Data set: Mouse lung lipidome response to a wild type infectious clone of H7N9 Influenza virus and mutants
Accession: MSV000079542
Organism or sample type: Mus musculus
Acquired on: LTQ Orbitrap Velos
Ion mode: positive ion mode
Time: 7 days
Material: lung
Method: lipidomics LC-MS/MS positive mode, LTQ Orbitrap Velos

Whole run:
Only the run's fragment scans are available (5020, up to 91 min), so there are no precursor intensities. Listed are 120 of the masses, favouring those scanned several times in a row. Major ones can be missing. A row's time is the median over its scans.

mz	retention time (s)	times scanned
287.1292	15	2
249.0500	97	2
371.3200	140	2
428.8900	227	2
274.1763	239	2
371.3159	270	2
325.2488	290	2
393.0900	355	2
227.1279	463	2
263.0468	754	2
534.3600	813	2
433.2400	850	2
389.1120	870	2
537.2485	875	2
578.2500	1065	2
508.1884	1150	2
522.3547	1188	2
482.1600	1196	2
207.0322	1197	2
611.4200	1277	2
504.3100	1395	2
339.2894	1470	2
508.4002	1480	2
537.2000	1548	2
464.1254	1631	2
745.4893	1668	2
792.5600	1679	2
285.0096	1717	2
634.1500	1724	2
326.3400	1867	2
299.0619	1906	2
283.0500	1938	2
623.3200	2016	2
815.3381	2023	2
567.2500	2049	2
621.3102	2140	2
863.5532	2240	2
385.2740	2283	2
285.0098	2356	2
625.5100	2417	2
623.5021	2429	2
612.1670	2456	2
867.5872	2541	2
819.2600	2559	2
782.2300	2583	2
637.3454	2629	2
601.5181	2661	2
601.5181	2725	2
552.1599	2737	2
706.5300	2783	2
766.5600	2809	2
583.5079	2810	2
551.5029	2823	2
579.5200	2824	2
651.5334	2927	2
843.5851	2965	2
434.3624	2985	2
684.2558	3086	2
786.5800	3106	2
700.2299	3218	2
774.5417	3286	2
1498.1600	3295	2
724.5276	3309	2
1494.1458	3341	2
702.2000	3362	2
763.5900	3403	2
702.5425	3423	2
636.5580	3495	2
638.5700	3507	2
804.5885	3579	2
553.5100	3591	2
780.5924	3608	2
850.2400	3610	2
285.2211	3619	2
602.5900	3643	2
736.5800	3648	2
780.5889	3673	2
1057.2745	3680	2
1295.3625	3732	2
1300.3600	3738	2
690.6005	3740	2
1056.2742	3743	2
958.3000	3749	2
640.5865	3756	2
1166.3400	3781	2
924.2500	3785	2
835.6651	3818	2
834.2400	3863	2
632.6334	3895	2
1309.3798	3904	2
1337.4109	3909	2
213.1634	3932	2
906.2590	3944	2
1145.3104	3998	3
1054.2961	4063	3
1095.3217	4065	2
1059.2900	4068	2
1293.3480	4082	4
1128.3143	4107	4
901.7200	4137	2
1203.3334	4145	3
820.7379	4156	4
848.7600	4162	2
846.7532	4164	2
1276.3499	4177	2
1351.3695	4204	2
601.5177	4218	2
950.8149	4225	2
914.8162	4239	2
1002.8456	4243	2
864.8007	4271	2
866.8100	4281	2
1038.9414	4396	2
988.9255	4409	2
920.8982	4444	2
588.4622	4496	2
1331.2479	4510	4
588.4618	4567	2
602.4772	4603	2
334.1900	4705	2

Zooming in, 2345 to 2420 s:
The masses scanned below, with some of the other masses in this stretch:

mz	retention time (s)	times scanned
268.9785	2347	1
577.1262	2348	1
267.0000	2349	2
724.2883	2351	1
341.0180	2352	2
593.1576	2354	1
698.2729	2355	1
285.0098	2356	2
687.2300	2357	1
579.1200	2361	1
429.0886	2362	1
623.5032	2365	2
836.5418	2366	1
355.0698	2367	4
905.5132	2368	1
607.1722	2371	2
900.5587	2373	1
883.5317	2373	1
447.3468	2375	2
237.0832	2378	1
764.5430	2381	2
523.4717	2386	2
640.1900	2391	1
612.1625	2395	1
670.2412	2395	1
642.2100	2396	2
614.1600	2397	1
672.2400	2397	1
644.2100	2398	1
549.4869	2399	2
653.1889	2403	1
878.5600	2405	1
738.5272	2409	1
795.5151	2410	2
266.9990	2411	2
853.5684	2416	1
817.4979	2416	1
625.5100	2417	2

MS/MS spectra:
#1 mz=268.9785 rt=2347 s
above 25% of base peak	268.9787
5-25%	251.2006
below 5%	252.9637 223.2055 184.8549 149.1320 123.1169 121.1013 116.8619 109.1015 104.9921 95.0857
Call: Formula: undetermined. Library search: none.

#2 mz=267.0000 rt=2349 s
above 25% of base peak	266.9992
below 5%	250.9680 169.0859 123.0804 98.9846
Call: Reads as inorganic or metal-containing ion. A better scan would help confirm this.

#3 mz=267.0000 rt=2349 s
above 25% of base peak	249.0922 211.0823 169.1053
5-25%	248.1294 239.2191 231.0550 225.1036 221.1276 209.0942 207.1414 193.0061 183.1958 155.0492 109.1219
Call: Reads as inorganic or metal-containing ion. A better scan would help confirm this.

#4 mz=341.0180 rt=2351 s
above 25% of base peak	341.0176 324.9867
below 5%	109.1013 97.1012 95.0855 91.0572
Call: Ranked ion formulas (unconfirmed): C10H15O9P2+, score 0.57; C14H14ClN2O2S2+, score 0.12. Top candidate: [M+H]+ of C10H14O9P2. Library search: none.

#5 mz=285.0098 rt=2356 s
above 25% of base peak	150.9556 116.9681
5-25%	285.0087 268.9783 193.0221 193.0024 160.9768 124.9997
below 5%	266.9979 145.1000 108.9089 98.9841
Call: Reads as inorganic or metal-containing ion.

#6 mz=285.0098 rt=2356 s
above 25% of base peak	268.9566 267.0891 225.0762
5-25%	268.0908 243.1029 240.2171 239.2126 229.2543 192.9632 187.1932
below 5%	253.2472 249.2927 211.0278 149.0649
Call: Reads as inorganic or metal-containing ion. A better scan would help confirm this.

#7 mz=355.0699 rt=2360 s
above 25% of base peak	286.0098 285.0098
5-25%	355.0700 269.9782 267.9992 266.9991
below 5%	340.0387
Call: Reads as siloxane background ion. A better scan would help confirm this.

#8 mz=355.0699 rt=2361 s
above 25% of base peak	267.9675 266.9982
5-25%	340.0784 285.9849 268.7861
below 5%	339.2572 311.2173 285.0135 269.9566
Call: Reads as siloxane background ion. A better scan would help confirm this.

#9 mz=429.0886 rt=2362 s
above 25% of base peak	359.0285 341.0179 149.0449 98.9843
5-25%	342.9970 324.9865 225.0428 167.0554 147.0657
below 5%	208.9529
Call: Reads as siloxane background ion.

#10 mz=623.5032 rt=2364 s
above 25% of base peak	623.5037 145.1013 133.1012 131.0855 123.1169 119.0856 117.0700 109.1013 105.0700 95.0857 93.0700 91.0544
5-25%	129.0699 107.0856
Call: Composition C41H67O4+; not identified further. Class: Glycerolipids.
Peaks: 91.0544 = C7H7+ | 93.0700 = C7H9+ | 95.0857 = C7H11+ | 105.0700 = C8H9+ | 107.0856 = C8H11+ | 109.1013 = C8H13+ | 117.0700 = C9H9+ | 119.0856 = C9H11+ | 123.1169 = C9H15+ | 129.0699 = C10H9+ | 131.0855 = C10H11+ | 133.1012 = C10H13+ | 145.1013 = C11H13+ | 623.5037 = C41H67O4+ (precursor)

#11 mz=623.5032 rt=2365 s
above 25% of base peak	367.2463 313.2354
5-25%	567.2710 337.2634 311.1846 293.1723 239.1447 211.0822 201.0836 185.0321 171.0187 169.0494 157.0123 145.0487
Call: Composition C41H67O4+; not identified further. A better scan would help confirm this.

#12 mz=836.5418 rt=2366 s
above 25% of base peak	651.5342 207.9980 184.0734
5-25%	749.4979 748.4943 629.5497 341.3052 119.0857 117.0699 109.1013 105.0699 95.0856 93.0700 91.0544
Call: A weak lead: PS 40:6, C46H78NO10P, [M+H]+.
Peaks: 91.0544 = C7H7+ | 93.0700 = C7H9+ | 95.0856 = C7H11+ | 105.0699 = C8H9+ | 109.1013 = C8H13+ | 117.0699 = C9H9+ | 119.0857 = C9H11+ | 184.0734 = C5H15NO4P+ | 341.3052 = C21H41O3+ | 629.5497 = C41H73O4+ | 748.4943 = C42H71NO8P+ (loss of C4H8O2)

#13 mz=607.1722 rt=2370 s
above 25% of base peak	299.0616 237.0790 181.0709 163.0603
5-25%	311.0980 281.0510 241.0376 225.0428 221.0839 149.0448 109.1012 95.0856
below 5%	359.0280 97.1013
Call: Low-mass fragments fit 109.1012 C8H13+, 95.0856 C7H11+. Formula: undetermined. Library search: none.

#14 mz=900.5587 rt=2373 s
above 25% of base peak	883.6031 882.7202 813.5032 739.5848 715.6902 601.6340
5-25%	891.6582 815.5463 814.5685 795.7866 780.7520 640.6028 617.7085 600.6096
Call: Composition C47H83NO13P+; not identified further. Another ion of the same compound would help confirm this.

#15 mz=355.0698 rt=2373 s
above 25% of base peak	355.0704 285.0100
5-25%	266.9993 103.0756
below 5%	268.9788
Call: Reads as siloxane background ion.

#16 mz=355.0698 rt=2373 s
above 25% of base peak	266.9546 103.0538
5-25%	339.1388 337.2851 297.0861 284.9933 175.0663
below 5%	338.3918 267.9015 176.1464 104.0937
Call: Reads as siloxane background ion. A better scan would help confirm this.

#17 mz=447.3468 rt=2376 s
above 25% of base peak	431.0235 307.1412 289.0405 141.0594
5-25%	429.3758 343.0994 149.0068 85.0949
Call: Best ion formula, uncertain: C28H47O4+. Another ion of the same compound would help confirm this. Much of the strong signal is not assigned to this ion.

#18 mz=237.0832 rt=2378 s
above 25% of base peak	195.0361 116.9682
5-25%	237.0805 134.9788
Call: Reads as inorganic or metal-containing ion.

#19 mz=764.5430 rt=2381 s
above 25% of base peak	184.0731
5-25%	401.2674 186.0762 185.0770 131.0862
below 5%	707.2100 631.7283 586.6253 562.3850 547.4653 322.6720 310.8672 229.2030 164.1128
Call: Probably PS 34:0, C40H78NO10P, as [M+H]+.
Peaks: 131.0862 = C10H11+ | 184.0731 = C5H15NO4P+ | 562.3850 = C29H57NO7P+

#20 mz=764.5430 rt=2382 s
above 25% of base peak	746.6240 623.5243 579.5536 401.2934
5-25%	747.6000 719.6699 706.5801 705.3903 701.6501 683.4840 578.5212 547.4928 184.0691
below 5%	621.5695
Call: Best ion formula, uncertain: C40H79NO10P+.

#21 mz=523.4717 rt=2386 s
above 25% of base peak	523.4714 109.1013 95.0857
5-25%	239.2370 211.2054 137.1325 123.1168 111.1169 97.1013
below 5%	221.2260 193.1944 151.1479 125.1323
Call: Best ion formula, uncertain: C33H63O4+.
Peaks: 95.0857 = C7H11+ | 97.1013 = C7H13+ | 109.1013 = C8H13+ | 111.1169 = C8H15+ | 123.1168 = C9H15+ | 125.1323 = C9H17+ | 137.1325 = C10H17+ | 151.1479 = C11H19+ | 193.1944 = C14H25+ | 211.2054 = C14H27O+ | 221.2260 = C16H29+ | 239.2370 = C16H31O+ | 523.4714 = C33H63O4+ (precursor)

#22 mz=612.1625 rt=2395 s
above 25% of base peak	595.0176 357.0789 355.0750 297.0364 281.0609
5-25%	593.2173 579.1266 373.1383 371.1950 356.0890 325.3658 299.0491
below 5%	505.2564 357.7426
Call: Reads as siloxane background ion. A better scan would help confirm this.

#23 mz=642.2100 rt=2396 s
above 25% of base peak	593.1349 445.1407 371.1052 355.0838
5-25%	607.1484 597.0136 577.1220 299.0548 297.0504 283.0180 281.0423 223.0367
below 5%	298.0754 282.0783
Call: Reads as siloxane background ion. A better scan would help confirm this.

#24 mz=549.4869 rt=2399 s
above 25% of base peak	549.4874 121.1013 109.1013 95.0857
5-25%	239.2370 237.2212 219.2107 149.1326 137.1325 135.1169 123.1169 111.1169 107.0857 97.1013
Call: Ion C35H65O4+, likely [M+H-H2O]+ of C35H66O5; structure open. Class: Glycerolipids.
Peaks: 95.0857 = C7H11+ | 97.1013 = C7H13+ | 107.0857 = C8H11+ | 109.1013 = C8H13+ | 111.1169 = C8H15+ | 121.1013 = C9H13+ | 123.1169 = C9H15+ | 135.1169 = C10H15+ | 137.1325 = C10H17+ | 149.1326 = C11H17+ | 219.2107 = C16H27+ | 237.2212 = C16H29O+ | 239.2370 = C16H31O+ | 549.4874 = C35H65O4+ (precursor)

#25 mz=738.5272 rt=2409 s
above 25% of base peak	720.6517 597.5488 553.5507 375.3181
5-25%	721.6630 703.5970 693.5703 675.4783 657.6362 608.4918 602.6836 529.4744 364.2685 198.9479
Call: Best ion formula, uncertain: C38H77NO10P+.

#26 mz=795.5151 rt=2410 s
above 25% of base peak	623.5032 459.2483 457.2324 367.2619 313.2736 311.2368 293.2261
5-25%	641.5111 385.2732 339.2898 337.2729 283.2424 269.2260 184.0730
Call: Ion C44H76O10P+, likely [M+H-H2O]+ of C44H77O11P; structure open. Class: Glycerophospholipids.
Peaks: 269.2260 = C20H29+ | 283.2424 = C21H31+ | 293.2261 = C22H29+ | 311.2368 = C22H31O+ | 313.2736 = C19H37O3+ | 337.2729 = C21H37O3+ | 339.2898 = C21H39O3+

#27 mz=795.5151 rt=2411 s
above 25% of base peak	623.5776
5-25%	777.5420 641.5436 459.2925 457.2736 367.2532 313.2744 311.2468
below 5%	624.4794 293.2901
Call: Ion C44H76O10P+, likely [M+H-H2O]+ of C44H77O11P; structure open. Class: Glycerophospholipids. A better scan would help confirm this.
Peaks: 313.2744 = C19H37O3+ | 457.2736 = C24H42O6P+

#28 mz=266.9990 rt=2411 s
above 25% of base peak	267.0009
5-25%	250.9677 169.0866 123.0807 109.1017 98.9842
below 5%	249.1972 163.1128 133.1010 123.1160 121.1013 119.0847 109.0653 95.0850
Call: Formula: undetermined. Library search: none.

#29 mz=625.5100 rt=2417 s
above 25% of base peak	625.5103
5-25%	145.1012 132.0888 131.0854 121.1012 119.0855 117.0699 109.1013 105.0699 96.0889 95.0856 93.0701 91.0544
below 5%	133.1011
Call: Best formula C33H62F2N8O as [M+H]+; not identified further.
Peaks: 91.0544 = C7H7+ | 93.0701 = C7H9+ | 95.0856 = C7H11+ | 105.0699 = C8H9+ | 109.1013 = C8H13+ | 117.0699 = C9H9+ | 119.0855 = C9H11+ | 121.1012 = C9H13+ | 131.0854 = C10H11+ | 133.1011 = C10H13+ | 145.1012 = C11H13+ | 625.5103 = C33H63F2N8O+ (precursor)

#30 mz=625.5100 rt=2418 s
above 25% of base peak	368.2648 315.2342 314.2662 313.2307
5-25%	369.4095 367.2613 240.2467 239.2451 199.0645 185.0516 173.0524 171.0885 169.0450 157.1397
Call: Formula: undetermined. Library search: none.

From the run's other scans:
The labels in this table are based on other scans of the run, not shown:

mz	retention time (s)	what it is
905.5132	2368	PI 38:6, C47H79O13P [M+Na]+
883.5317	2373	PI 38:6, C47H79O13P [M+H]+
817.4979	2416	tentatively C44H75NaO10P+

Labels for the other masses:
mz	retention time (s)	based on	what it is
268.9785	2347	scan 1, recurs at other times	unknown (perhaps background, or a peak's tail)
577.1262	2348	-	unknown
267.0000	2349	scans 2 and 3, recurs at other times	probably an inorganic or metal-containing ion (perhaps background, or a peak's tail)
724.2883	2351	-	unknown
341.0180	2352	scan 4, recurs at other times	unknown (perhaps background, or a peak's tail)
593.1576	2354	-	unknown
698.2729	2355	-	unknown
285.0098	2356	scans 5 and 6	probably an inorganic or metal-containing ion
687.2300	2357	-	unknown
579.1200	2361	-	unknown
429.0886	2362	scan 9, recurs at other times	probably a siloxane background ion (perhaps background, or a peak's tail)
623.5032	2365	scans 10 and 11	C41H67O4+
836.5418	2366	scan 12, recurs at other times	tentatively PS 40:6, C46H78NO10P [M+H]+ (perhaps background, or a peak's tail)
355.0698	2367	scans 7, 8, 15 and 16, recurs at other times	probably a siloxane background ion (perhaps background, or a peak's tail)
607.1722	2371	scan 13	unknown
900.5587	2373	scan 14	probably C47H83NO13P+
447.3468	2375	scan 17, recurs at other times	tentatively C28H47O4+ (the spectrum may be mixed) (perhaps background, or a peak's tail)
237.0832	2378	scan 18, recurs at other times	probably an inorganic or metal-containing ion (perhaps background, or a peak's tail)
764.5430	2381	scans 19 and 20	likely PS 34:0, C40H78NO10P [M+H]+
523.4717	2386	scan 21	tentatively C33H63O4+
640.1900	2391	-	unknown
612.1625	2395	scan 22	probably a siloxane background ion
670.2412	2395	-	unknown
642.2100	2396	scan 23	probably a siloxane background ion
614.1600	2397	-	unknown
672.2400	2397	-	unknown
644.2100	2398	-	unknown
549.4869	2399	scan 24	probably C35H66O5 [M+H-H2O]+
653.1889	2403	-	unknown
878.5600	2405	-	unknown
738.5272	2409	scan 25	tentatively C38H77NO10P+
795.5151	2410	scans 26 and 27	probably C44H77O11P [M+H-H2O]+
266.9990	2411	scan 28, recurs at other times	unknown (perhaps background, or a peak's tail)
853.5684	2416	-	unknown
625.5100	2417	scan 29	probably C33H62F2N8O [M+H]+